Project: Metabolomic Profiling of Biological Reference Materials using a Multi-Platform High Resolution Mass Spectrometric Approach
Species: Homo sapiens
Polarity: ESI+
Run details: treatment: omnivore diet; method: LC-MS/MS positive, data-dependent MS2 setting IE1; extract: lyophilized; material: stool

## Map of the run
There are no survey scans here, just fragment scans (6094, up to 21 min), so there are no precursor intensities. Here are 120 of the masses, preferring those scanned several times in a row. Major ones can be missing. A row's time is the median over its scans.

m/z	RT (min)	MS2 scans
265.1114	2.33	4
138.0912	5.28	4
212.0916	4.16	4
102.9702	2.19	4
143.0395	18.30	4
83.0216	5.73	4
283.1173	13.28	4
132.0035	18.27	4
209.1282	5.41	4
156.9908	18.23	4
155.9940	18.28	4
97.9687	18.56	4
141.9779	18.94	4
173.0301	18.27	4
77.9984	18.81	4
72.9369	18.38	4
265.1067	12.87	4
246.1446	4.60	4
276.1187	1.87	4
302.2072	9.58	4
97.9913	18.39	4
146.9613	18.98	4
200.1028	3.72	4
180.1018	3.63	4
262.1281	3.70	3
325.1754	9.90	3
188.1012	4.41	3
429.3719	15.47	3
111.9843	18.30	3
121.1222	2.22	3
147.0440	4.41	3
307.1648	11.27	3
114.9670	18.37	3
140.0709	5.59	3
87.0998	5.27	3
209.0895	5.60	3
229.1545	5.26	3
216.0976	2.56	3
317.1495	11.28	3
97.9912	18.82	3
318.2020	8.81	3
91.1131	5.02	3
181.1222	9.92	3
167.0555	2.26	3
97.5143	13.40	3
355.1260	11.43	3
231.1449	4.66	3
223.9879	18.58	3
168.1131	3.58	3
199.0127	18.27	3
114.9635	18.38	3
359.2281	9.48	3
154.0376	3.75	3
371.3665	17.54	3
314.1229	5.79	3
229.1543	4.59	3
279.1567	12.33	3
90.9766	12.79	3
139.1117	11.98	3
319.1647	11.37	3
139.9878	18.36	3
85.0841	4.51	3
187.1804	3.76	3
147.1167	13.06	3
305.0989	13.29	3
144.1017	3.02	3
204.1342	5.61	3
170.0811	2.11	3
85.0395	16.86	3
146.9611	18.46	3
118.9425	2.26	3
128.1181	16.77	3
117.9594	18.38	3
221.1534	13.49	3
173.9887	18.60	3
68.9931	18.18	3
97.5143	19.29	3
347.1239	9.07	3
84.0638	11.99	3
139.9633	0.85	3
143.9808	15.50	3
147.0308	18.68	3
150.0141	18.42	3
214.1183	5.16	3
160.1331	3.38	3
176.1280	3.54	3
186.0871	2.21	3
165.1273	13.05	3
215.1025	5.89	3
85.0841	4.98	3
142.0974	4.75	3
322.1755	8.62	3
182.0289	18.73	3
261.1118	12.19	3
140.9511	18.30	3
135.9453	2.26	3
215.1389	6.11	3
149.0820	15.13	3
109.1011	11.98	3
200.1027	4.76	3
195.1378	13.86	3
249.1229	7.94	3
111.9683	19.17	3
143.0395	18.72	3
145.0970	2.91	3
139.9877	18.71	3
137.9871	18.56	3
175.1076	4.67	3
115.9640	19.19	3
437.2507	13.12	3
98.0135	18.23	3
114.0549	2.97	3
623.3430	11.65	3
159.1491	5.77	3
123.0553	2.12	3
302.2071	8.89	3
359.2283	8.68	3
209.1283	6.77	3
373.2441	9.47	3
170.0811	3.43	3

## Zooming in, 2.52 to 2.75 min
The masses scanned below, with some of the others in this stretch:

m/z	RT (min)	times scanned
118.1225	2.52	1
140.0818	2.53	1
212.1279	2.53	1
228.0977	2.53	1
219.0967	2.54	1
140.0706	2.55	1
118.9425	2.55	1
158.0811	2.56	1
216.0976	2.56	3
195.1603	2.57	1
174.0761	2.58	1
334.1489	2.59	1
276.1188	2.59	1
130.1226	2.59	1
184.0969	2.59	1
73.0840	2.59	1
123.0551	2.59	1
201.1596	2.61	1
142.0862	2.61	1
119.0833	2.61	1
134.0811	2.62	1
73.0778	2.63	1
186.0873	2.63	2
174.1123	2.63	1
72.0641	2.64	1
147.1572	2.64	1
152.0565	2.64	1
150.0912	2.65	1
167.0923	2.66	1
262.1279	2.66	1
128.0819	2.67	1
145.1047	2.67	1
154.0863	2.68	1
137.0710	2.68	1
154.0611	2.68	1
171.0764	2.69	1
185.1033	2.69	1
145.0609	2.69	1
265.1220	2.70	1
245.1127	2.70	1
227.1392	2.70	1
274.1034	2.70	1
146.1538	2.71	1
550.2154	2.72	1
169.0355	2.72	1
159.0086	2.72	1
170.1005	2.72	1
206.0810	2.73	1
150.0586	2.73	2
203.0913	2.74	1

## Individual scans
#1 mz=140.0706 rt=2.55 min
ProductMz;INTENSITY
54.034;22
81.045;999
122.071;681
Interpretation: Ion formula C7H10NO2+; adduct and structure open. This ion alone may not settle the call.

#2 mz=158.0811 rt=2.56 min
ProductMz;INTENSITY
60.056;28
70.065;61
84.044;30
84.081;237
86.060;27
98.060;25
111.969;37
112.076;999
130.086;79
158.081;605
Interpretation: Ion formula C7H12NO3+; adduct and structure open. Estimated probability 1.00.
Annotated peaks: 70.065 = C4H8N+ (loss of C3H4O3); 84.081 = C5H10N+ (loss of C2H2O3); 112.076 = C6H10NO+ (loss of CH2O2); 130.086 = C6H12NO2+ (loss of CO); 158.081 = C7H12NO3+ (precursor)

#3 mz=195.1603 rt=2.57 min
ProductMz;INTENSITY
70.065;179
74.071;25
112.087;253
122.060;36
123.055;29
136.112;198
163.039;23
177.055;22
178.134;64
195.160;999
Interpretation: C10H19N4+; most likely C10H18N4 as [M+H]+. No structure assigned. Estimated probability 0.73.
Annotated peaks: 70.065 = C4H8N+ (loss of C6H11N3); 112.087 = C5H10N3+ (loss of C5H9N); 136.112 = C9H14N+ (loss of CH5N3); 178.134 = C10H16N3+ (loss of NH3); 195.160 = C10H19N4+ (precursor)

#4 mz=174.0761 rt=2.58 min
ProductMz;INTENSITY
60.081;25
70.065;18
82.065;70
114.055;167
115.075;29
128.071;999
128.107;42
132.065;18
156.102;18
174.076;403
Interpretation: C7H12NO4+; most likely C7H11NO4 as [M+H]+. No structure assigned. Estimated probability 0.96. Class: Carboxylic acids and derivatives.
Annotated peaks: 82.065 = C5H8N+ (loss of C2H4O4); 114.055 = C5H8NO2+ (loss of C2H4O2); 128.071 = C6H10NO2+ (loss of CH2O2); 174.076 = C7H12NO4+ (precursor)

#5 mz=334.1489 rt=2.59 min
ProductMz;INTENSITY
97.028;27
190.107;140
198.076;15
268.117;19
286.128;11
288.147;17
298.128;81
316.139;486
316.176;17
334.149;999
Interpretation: Best ion formula, uncertain: C13H21N5NaO4+. This ion alone may not settle the call. Estimated probability 0.67.
Annotated peaks: 97.028 = C5H5O2+; 316.139 = C13H19N5NaO3+ (loss of H2O); 334.149 = C13H21N5NaO4+ (precursor)

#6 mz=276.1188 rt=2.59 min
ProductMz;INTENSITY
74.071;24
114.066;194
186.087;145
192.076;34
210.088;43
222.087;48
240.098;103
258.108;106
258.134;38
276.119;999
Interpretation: Ion formula C10H18N3O6+; adduct and structure open. Estimated probability 0.99.
Annotated peaks: 114.066 = C4H8N3O+ (loss of C6H10O5); 186.087 = C7H12N3O3+ (loss of C3H6O3); 192.076 = C9H10N3O2+; 210.088 = C9H12N3O3+; 222.087 = C10H12N3O3+ (loss of 3 H2O); 240.098 = C10H14N3O4+ (loss of 2 H2O); 258.108 = C10H16N3O5+ (loss of H2O); 276.119 = C10H18N3O6+ (precursor)

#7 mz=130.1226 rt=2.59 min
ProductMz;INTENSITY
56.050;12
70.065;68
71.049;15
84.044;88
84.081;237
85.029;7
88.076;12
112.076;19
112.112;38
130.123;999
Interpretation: C7H16NO+; most likely C7H15NO as [M+H]+. No structure assigned. Estimated probability 0.92.
Annotated peaks: 56.050 = C3H6N+ (loss of C4H10O); 70.065 = C4H8N+ (loss of C3H8O); 71.049 = C4H7O+ (loss of C3H9N); 84.081 = C5H10N+ (loss of C2H6O); 88.076 = C4H10NO+ (loss of C3H6); 112.112 = C7H14N+ (loss of H2O); 130.123 = C7H16NO+ (precursor)

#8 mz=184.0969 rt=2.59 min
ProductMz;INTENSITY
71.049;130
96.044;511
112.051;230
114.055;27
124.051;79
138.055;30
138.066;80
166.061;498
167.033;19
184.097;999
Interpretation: C9H14NO3+; most likely C9H13NO3 as [M+H]+. No structure assigned.

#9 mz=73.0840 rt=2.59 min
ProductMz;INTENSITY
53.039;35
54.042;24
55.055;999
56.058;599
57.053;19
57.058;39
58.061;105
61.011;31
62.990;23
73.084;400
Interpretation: Ion formula C4H10N+; adduct and structure open. What was isolated is the M+1 isotope of that ion. Estimated probability 0.98.

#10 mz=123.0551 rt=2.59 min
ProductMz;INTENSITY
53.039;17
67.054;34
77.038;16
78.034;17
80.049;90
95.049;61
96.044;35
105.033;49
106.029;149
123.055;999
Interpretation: Likely Nicotinamide, NC(=O)c1cccnc1 (C6H6N2O, [M+H]+). Estimated probability 0.86. Class: Pyridines and derivatives.
Annotated peaks: 53.039 = C4H5+ (loss of C2H2N2O); 67.054 = C5H7+ (loss of CN2O); 78.034 = C5H4N+ (loss of CH3NO); 80.049 = C5H6N+ (loss of HNCO); 96.044 = C5H6NO+ (loss of HCN); 106.029 = C6H4NO+ (loss of NH3); 123.055 = C6H7N2O+ (precursor)
Structure candidates for C6H6N2O [M+H]+, most likely first: Nicotinamide, NC(=O)c1cccnc1, p=0.86; other, p=0.14

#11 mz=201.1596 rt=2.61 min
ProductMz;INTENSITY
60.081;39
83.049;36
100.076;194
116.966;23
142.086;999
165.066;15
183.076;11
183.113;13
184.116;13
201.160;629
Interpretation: Ion formula C10H21N2O2+; adduct and structure open. Estimated probability 0.98.
Annotated peaks: 100.076 = C5H10NO+ (loss of C5H11NO); 142.086 = C7H12NO2+ (loss of C3H9N); 201.160 = C10H21N2O2+ (precursor)
Structure candidates for C10H21N2O2 [M]+, most likely first: CC(=O)CC(C[N+](C)(C)C)NC(C)=O (in silico), p=0.14; CC(=O)NC(=O)CCCC[N+](C)(C)C (in silico), p=0.05; other, p=0.81

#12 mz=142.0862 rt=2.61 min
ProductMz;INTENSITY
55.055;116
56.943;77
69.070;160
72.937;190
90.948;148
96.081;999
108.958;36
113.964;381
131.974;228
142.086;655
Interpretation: Best ion formula, uncertain: C7H12NO2+. Estimated probability 0.77.
Annotated peaks: 55.055 = C4H7+ (loss of C3H5NO2); 69.070 = C5H9+ (loss of C2H3NO2); 96.081 = C6H10N+ (loss of CH2O2); 142.086 = C7H12NO2+ (precursor)

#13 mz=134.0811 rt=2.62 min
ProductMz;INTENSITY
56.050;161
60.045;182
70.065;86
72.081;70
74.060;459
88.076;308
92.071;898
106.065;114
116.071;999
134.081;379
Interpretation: C5H12NO3+; most likely C5H11NO3 as [M+H]+. No structure assigned. Estimated probability 0.98. Class: Carboxylic acids and derivatives.
Annotated peaks: 56.050 = C3H6N+ (loss of C2H6O3); 60.045 = C2H6NO+ (loss of C3H6O2); 70.065 = C4H8N+ (loss of CH2O2 + H2O); 72.081 = C4H10N+ (loss of CH2O3); 74.060 = C3H8NO+ (loss of C2H4O2); 88.076 = C4H10NO+ (loss of CH2O2); 92.071 = C3H10NO2+ (loss of C2H2O); 116.071 = C5H10NO2+ (loss of H2O); 134.081 = C5H12NO3+ (precursor)
Structure candidates for C5H11NO3 [M+H]+, most likely first: N-(1,1-dihydroxypropan-2-yl)acetamide, CC(=O)NC(C)C(O)O, p=0.35; N-(2,3-dihydroxypropyl)acetamide, CC(=O)NCC(O)CO, p=0.04; other, p=0.61

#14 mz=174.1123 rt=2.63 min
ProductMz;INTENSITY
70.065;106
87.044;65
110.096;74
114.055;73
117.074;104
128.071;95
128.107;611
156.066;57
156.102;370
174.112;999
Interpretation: C8H16NO3+; most likely C8H15NO3 as [M+H]+. No structure assigned. Estimated probability 0.91. Class: Carboxylic acids and derivatives.
Annotated peaks: 70.065 = C4H8N+ (loss of C4H8O3); 87.044 = C4H7O2+ (loss of C4H9NO); 110.096 = C7H12N+ (loss of CH2O2 + H2O); 114.055 = C5H8NO2+ (loss of C3H8O); 128.071 = C6H10NO2+ (loss of C2H6O); 128.107 = C7H14NO+ (loss of CH2O2); 156.102 = C8H14NO2+ (loss of H2O); 174.112 = C8H16NO3+ (precursor)

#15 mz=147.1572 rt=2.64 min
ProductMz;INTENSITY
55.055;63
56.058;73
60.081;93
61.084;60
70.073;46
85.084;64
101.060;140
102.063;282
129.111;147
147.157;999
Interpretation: Ion formula C8H20NO+; adduct and structure open. What was isolated is the M+1 isotope of that ion.

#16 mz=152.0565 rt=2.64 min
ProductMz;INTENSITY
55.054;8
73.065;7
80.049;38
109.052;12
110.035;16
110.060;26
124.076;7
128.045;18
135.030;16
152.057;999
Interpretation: Ion formula C5H6N5O+; adduct and structure open.

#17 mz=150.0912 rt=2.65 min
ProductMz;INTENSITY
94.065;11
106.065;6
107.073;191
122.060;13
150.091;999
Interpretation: Ion formula C9H12NO+; adduct and structure open. Estimated probability 0.99.
Annotated peaks: 94.065 = C6H8N+ (loss of C3H4O); 107.073 = C7H9N+•; 122.060 = C7H8NO+ (loss of C2H4); 150.091 = C9H12NO+ (precursor)

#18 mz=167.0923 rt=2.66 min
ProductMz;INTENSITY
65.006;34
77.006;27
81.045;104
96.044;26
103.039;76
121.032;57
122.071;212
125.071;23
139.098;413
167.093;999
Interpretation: Tentatively 4-amino-5-formamidomethyl-2-methylpyrimidine, Cc1ncc(CNC=O)c(N)n1 (C7H10N4O, [M+H]+). Estimated probability 0.61.
Annotated peaks: 81.045 = C4H5N2+ (loss of C3H6N2O); 96.044 = C5H6NO+ (loss of C2H5N3); 122.071 = C6H8N3+ (loss of CH3NO); 125.071 = C6H9N2O+ (loss of CH2N2); 139.098 = C6H11N4+ (loss of CO); 167.093 = C7H11N4O+ (precursor)
Structure candidates for C7H10N4O [M+H]+, most likely first: 4-amino-5-formamidomethyl-2-methylpyrimidine, Cc1ncc(CNC=O)c(N)n1, p=0.61; other, p=0.39

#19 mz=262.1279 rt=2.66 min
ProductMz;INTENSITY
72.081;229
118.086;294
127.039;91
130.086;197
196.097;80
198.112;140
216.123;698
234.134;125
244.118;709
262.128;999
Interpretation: Ion formula C11H20NO6+; adduct and structure open. Estimated probability 1.00. Class: Carboxylic acids and derivatives.
Annotated peaks: 72.081 = C4H10N+ (loss of C7H10O6); 118.086 = C5H12NO2+ (loss of C6H8O4); 127.039 = C6H7O3+ (loss of C5H13NO3); 130.086 = C6H12NO2+ (loss of C5H8O4); 196.097 = C10H14NO3+; 198.112 = C10H16NO3+ (loss of CH2O2 + H2O); 216.123 = C10H18NO4+ (loss of CH2O2); 234.134 = C10H20NO5+ (loss of CO); 244.118 = C11H18NO5+ (loss of H2O); 262.128 = C11H20NO6+ (precursor)
Structure candidates for C11H21NO7 [M+H-H2O]+, most likely first: N-(1-Deoxy-1-fructosyl)valine, CC(C)C(NCC1(O)OC(CO)C(O)C1O)C(=O)O, p=0.15; CC(C)C(NCC(=O)C(O)C(O)C(O)CO)C(=O)O, p=0.10; N-(1-deoxy-fructopyranos-1-yl)-valine betaine, CC(C)C(NCC1(O)OCC(O)C(O)C1O)C(=O)O, p=0.04; other, p=0.71

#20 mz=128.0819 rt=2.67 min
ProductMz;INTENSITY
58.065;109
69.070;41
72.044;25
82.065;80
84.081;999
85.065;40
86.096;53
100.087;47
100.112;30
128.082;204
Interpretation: Ion formula C5H10N3O+; adduct and structure open.

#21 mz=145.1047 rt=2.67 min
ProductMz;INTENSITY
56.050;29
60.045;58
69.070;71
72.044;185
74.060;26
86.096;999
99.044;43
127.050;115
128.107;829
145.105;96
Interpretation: Fragments with one fitting formula: 69.070 C5H9+.

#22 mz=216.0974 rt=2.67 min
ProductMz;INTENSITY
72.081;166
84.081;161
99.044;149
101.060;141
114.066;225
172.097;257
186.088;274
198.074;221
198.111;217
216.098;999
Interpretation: Best ion formula, uncertain: C8H14N3O4+. A better scan would help confirm this. Estimated probability 0.90.
Annotated peaks: 72.081 = C4H10N+ (loss of C4H4N2O4); 84.081 = C5H10N+ (loss of C3H4N2O4); 99.044 = C5H7O2+ (loss of C3H7N3O2); 101.060 = C5H9O2+ (loss of C3H5N3O2); 114.066 = C4H8N3O+ (loss of C4H6O3); 186.088 = C7H12N3O3+ (loss of CH2O); 216.098 = C8H14N3O4+ (precursor)

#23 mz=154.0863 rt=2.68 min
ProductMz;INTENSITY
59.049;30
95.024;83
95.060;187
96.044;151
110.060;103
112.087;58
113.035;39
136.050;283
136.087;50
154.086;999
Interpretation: Best ion formula, uncertain: C8H12NO2+. A better scan would help confirm this.

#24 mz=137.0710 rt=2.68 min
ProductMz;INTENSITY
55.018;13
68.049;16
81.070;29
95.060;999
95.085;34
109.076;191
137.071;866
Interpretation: Ion formula C7H9N2O+; adduct and structure open. Estimated probability 1.00.
Annotated peaks: 95.060 = C5H7N2+ (loss of C2H2O); 109.076 = C6H9N2+ (loss of CO); 137.071 = C7H9N2O+ (precursor)

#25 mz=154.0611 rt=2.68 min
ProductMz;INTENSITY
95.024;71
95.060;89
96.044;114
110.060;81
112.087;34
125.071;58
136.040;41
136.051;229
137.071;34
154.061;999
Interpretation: Tentatively 4-amino-2-methylpyrimidine-5-carboxylic acid, Cc1ncc(C(=O)O)c(N)n1 (C6H7N3O2, [M+H]+). Estimated probability 0.64.
Annotated peaks: 95.024 = C4H3N2O+ (loss of C2H5NO); 95.060 = C5H7N2+ (loss of CHNO2); 96.044 = C5H6NO+ (loss of CH2N2O); 136.051 = C6H6N3O+ (loss of H2O); 154.061 = C6H8N3O2+ (precursor)
Structure candidates for C6H7N3O2 [M+H]+, most likely first: 4-amino-2-methylpyrimidine-5-carboxylic acid, Cc1ncc(C(=O)O)c(N)n1, p=0.64; other, p=0.36

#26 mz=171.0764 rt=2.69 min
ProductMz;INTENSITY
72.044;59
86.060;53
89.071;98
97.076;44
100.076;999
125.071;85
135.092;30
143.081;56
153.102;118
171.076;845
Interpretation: C7H11N2O3+; most likely C7H10N2O3 as [M+H]+. No structure assigned. Estimated probability 0.75.
Annotated peaks: 72.044 = C3H6NO+ (loss of C4H5NO2); 86.060 = C4H8NO+ (loss of C3H3NO2); 89.071 = C3H9N2O+ (loss of C4H2O2); 97.076 = C5H9N2+ (loss of C2H2O3); 100.076 = C5H10NO+ (loss of C2HNO2); 125.071 = C6H9N2O+ (loss of CH2O2); 143.081 = C6H11N2O2+ (loss of CO); 171.076 = C7H11N2O3+ (precursor)

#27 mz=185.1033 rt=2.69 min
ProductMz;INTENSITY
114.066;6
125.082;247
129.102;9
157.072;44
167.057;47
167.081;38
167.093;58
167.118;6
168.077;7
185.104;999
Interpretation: Ion formula C7H13N4O2+; adduct and structure open. Estimated probability 0.98.
Annotated peaks: 125.082 = C5H9N4+ (loss of C2H4O2); 157.072 = C5H9N4O2+ (loss of C2H4); 167.093 = C7H11N4O+ (loss of H2O); 185.104 = C7H13N4O2+ (precursor)

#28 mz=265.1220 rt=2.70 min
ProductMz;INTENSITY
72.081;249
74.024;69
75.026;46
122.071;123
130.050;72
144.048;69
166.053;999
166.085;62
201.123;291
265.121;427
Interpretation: [M+H]+ of C10H20N2O4S; a weak lead is CC(C)C(N)C(=O)NC(CC[S+](C)[O-])C(=O)O or something close to it. Estimated probability 0.52. Class: Carboxylic acids and derivatives.
Annotated peaks: 72.081 = C4H10N+ (loss of C6H11NO4S); 74.024 = C2H4NO2+ (loss of C8H17NO2S); 75.026 = C3H7S+ (loss of C7H14N2O4); 130.050 = C5H8NO3+ (loss of C5H13NOS); 144.048 = C6H10NOS+ (loss of C4H11NO3); 166.053 = C5H12NO3S+ (loss of C5H9NO); 201.123 = C9H17N2O3+ (loss of CH4OS); 265.121 = C10H21N2O4S+ (precursor)

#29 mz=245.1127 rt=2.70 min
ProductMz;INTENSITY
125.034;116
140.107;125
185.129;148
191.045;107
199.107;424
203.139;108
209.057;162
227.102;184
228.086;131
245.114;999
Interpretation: Ion formula C10H17N2O5+; adduct and structure open. Estimated probability 0.96.
Annotated peaks: 125.034 = C5H5N2O2+ (loss of C5H12O3); 140.107 = C8H14NO+ (loss of C2H3NO4); 199.107 = C9H15N2O3+ (loss of CH2O2); 227.102 = C10H15N2O4+ (loss of H2O); 228.086 = C10H14NO5+ (loss of NH3); 245.114 = C10H17N2O5+ (precursor)

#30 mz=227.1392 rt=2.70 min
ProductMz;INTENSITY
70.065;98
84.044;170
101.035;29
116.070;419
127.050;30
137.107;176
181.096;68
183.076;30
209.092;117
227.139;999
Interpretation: C11H19N2O3+; most likely C11H18N2O3 as [M+H]+. No structure assigned. Estimated probability 0.79. Class: Carboxylic acids and derivatives.
Annotated peaks: 70.065 = C4H8N+ (loss of C7H11NO3); 84.044 = C4H6NO+ (loss of C7H13NO2); 101.035 = C3H5N2O2+ (loss of C8H14O); 116.070 = C5H10NO2+ (loss of C6H9NO); 127.050 = C5H7N2O2+ (loss of C6H12O); 137.107 = C8H13N2+ (loss of C3H6O3); 181.096 = C9H13N2O2+ (loss of C2H6O); 183.076 = C8H11N2O3+ (loss of C3H8); 227.139 = C11H19N2O3+ (precursor)

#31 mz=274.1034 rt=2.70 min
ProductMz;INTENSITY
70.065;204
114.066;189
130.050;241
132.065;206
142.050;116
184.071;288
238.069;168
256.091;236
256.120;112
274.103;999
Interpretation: Fragments with one fitting formula: 142.050 C6H8NO3+, 132.065 C5H10NO3+, 130.050 C5H8NO3+, 114.066 C4H8N3O+, 70.065 C4H8N+.

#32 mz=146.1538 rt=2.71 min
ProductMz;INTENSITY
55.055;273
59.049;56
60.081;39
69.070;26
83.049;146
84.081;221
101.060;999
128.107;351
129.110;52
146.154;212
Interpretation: Ion formula C8H20NO+; adduct and structure open.

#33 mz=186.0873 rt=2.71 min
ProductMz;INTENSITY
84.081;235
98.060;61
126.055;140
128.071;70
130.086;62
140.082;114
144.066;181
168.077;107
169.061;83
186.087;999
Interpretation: Ion formula C7H12N3O3+; adduct and structure open. Estimated probability 0.97.
Annotated peaks: 84.081 = C5H10N+ (loss of C2H2N2O3); 98.060 = C5H8NO+ (loss of C2H4N2O2); 126.055 = C6H8NO2+ (loss of CH4N2O); 128.071 = C6H10NO2+ (loss of CH2N2O); 130.086 = C6H12NO2+ (loss of CN2O); 140.082 = C6H10N3O+ (loss of CH2O2); 144.066 = C6H10NO3+ (loss of CH2N2); 168.077 = C7H10N3O2+ (loss of H2O); 169.061 = C7H9N2O3+ (loss of NH3); 186.087 = C7H12N3O3+ (precursor)

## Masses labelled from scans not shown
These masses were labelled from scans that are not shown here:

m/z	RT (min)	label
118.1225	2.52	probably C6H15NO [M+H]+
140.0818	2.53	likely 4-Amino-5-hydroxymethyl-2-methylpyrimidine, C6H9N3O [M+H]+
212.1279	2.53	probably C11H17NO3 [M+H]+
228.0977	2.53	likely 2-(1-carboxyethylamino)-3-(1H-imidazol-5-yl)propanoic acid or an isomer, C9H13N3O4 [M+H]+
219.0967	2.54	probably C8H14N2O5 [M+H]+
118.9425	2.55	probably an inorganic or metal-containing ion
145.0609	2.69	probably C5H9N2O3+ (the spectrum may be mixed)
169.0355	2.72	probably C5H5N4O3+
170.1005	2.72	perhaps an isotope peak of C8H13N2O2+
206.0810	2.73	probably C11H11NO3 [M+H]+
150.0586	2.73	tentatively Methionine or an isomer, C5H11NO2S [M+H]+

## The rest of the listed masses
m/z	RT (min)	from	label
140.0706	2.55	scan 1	probably C7H10NO2+
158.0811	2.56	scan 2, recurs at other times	C7H12NO3+ (perhaps background, or a peak's tail)
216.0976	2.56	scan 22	tentatively C8H14N3O4+
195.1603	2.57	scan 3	probably C10H18N4 [M+H]+
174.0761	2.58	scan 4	probably C7H11NO4 [M+H]+
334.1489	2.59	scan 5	tentatively C13H21N5NaO4+
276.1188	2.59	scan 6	C10H18N3O6+
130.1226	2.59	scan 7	probably C7H15NO [M+H]+
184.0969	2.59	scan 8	probably C9H13NO3 [M+H]+
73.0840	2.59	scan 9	perhaps an isotope peak of C4H10N+
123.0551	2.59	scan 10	likely Nicotinamide, C6H6N2O [M+H]+
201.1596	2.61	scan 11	C10H21N2O2+
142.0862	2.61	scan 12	tentatively C7H12NO2+
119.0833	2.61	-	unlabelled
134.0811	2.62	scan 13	probably C5H11NO3 [M+H]+
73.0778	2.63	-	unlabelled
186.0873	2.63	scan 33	C7H12N3O3+
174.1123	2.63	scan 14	probably C8H15NO3 [M+H]+
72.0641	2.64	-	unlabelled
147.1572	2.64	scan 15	perhaps an isotope peak of C8H20NO+
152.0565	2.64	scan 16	probably C5H6N5O+
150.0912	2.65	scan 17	C9H12NO+
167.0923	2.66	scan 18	tentatively 4-amino-5-formamidomethyl-2-methylpyrimidine, C7H10N4O [M+H]+
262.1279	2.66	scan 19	C11H20NO6+
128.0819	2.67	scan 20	probably C5H10N3O+
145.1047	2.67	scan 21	unlabelled
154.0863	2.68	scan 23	tentatively C8H12NO2+
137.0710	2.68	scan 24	C7H9N2O+
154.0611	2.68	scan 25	tentatively 4-amino-2-methylpyrimidine-5-carboxylic acid, C6H7N3O2 [M+H]+
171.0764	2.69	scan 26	probably C7H10N2O3 [M+H]+
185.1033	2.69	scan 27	C7H13N4O2+
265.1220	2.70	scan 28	tentatively CC(C)C(N)C(=O)NC(CC[S+](C)[O-])C(=O)O or an isomer, C10H20N2O4S [M+H]+
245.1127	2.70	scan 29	C10H17N2O5+
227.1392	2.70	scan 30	probably C11H18N2O3 [M+H]+
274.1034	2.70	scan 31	unlabelled
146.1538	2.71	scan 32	probably C8H20NO+
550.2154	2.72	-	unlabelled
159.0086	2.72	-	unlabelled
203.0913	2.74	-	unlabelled